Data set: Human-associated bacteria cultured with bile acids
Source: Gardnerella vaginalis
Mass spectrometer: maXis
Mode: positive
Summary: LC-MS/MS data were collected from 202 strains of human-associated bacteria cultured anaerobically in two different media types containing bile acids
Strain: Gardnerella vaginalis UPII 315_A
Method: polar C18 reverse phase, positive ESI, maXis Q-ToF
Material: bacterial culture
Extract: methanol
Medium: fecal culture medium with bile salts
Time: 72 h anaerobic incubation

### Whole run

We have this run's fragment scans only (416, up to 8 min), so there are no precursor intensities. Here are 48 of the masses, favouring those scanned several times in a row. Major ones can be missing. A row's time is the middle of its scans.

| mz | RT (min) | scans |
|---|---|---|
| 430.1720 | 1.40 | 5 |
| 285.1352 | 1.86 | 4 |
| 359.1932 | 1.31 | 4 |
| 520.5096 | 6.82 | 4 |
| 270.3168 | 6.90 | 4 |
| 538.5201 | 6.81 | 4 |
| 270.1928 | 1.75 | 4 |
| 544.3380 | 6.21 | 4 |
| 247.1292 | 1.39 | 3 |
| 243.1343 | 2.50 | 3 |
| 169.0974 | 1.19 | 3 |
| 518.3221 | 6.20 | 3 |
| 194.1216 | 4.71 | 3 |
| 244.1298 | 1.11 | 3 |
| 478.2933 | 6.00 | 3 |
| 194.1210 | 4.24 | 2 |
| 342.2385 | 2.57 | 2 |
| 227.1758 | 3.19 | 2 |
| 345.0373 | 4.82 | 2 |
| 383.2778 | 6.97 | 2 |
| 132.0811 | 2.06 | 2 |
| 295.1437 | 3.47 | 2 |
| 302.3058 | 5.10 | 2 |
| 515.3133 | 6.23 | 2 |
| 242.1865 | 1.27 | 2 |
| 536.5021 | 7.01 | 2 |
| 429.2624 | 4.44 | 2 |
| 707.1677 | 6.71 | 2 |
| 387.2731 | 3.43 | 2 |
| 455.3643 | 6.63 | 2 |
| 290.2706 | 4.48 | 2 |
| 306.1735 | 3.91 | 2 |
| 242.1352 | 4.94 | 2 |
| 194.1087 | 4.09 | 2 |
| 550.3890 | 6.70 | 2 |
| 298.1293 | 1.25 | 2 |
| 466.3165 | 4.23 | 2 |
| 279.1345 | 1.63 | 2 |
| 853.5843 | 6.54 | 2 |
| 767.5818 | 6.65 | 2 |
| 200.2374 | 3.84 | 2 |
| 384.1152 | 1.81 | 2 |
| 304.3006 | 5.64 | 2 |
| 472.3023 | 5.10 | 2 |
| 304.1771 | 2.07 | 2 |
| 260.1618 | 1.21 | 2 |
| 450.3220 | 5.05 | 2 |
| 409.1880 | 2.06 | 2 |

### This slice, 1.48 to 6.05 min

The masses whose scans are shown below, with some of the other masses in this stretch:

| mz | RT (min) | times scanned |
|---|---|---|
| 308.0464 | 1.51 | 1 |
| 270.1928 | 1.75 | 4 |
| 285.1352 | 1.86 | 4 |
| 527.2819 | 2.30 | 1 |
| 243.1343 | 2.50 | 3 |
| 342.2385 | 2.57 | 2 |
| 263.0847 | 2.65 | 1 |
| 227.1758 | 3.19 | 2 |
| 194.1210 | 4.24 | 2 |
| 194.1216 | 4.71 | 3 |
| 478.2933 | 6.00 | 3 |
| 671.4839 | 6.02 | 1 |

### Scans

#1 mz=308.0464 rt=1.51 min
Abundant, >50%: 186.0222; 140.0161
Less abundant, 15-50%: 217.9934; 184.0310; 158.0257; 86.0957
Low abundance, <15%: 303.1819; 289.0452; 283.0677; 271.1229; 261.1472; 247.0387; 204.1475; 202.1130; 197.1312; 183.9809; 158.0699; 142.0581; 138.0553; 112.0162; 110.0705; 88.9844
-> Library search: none. Formula: undetermined. Small ions: 110.0705 C5H8N3+, 86.0957 C5H12N+.

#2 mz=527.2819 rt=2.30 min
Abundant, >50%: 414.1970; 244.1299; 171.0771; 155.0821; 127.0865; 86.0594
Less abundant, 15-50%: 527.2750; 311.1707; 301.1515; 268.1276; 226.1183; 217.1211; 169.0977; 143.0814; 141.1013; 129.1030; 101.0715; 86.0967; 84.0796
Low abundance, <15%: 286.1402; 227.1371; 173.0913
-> Best ion formula, uncertain: C23H39N6O8+.
Peaks: 86.0594 = C4H8NO+; 86.0967 = C5H12N+; 101.0715 = C4H9N2O+; 127.0865 = C6H11N2O+; 141.1013 = C7H13N2O+; 143.0814 = C6H11N2O2+; 155.0821 = C7H11N2O2+; 169.0977 = C8H13N2O2+; 171.0771 = C7H11N2O3+; 173.0913 = C7H13N2O3+; 217.1211 = C14H17O2+; 226.1183 = C10H16N3O3+; 227.1371 = C9H17N5O2+•; 286.1402 = C12H20N3O5+; 414.1970 = C17H28N5O7+

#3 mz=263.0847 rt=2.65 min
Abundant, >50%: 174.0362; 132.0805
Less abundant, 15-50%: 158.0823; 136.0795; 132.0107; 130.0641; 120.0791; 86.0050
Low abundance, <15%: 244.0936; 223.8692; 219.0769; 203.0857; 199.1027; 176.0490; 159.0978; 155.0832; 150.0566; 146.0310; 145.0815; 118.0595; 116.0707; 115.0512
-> Best ion formula, uncertain: C13H15N2O2S+.
Peaks: 86.0050 = C3H4NS+; 116.0707 = C5H10NO2+; 130.0641 = C9H8N+; 132.0107 = C4H6NO2S+; 132.0805 = C9H10N+; 174.0362 = C10H8NS+
Candidates for C13H14N2O2S [M+H]+, with the chance of each: 2-(1H-indol-3-ylmethyl)-1,3-thiazolidine-4-carboxylic acid, O=C(O)C1CSC(Cc2c[nH]c3ccccc23)N1: 0.21; CCN1C(=O)C(=CN(C)c2ccccc2)OC1=S: 0.05; 2-(1H-indol-3-ylmethyl)-1,3-thiazolidine-2-carboxylic acid, O=C(O)C1(Cc2c[nH]c3ccccc23)NCCS1: 0.03; not listed: 0.71

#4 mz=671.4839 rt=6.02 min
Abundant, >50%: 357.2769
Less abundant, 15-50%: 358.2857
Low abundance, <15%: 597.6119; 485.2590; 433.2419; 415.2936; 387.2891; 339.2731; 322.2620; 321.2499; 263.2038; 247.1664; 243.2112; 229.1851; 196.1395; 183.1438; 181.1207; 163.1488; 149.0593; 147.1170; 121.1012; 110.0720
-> Likely formula C41H66O7 ([M+H]+, ion C41H67O7+). A better scan would help confirm this.
Peaks: 121.1012 = C9H13+; 147.1170 = C11H15+; 149.0593 = C9H9O2+; 163.1488 = C12H19+; 243.2112 = C18H27+; 357.2769 = C24H37O2+; 358.2857 = C24H38O2+•; 387.2891 = C25H39O3+
Candidates for C41H66O7 [M+H]+, with the chance of each: CC(CCC(=O)O)C1CCC2C3CCC4CC(OC5OC6OC(C)(C)C7CCC8C(C)CCC(C5C)C68O7)CCC4(C)C3CC(O)C12C: 0.26; not listed: 0.74

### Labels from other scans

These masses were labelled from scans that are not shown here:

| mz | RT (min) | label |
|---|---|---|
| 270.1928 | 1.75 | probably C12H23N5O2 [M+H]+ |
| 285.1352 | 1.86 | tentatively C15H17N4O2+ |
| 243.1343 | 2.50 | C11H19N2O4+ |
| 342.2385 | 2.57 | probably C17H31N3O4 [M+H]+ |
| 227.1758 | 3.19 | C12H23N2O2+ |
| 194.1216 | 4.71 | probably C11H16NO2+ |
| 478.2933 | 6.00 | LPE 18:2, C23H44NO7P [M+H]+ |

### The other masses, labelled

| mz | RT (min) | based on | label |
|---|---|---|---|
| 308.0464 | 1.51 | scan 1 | unlabelled |
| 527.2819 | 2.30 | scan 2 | tentatively C23H39N6O8+ |
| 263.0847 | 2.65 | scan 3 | tentatively C13H15N2O2S+ |
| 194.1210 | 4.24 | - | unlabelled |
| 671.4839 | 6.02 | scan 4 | probably C41H66O7 [M+H]+ |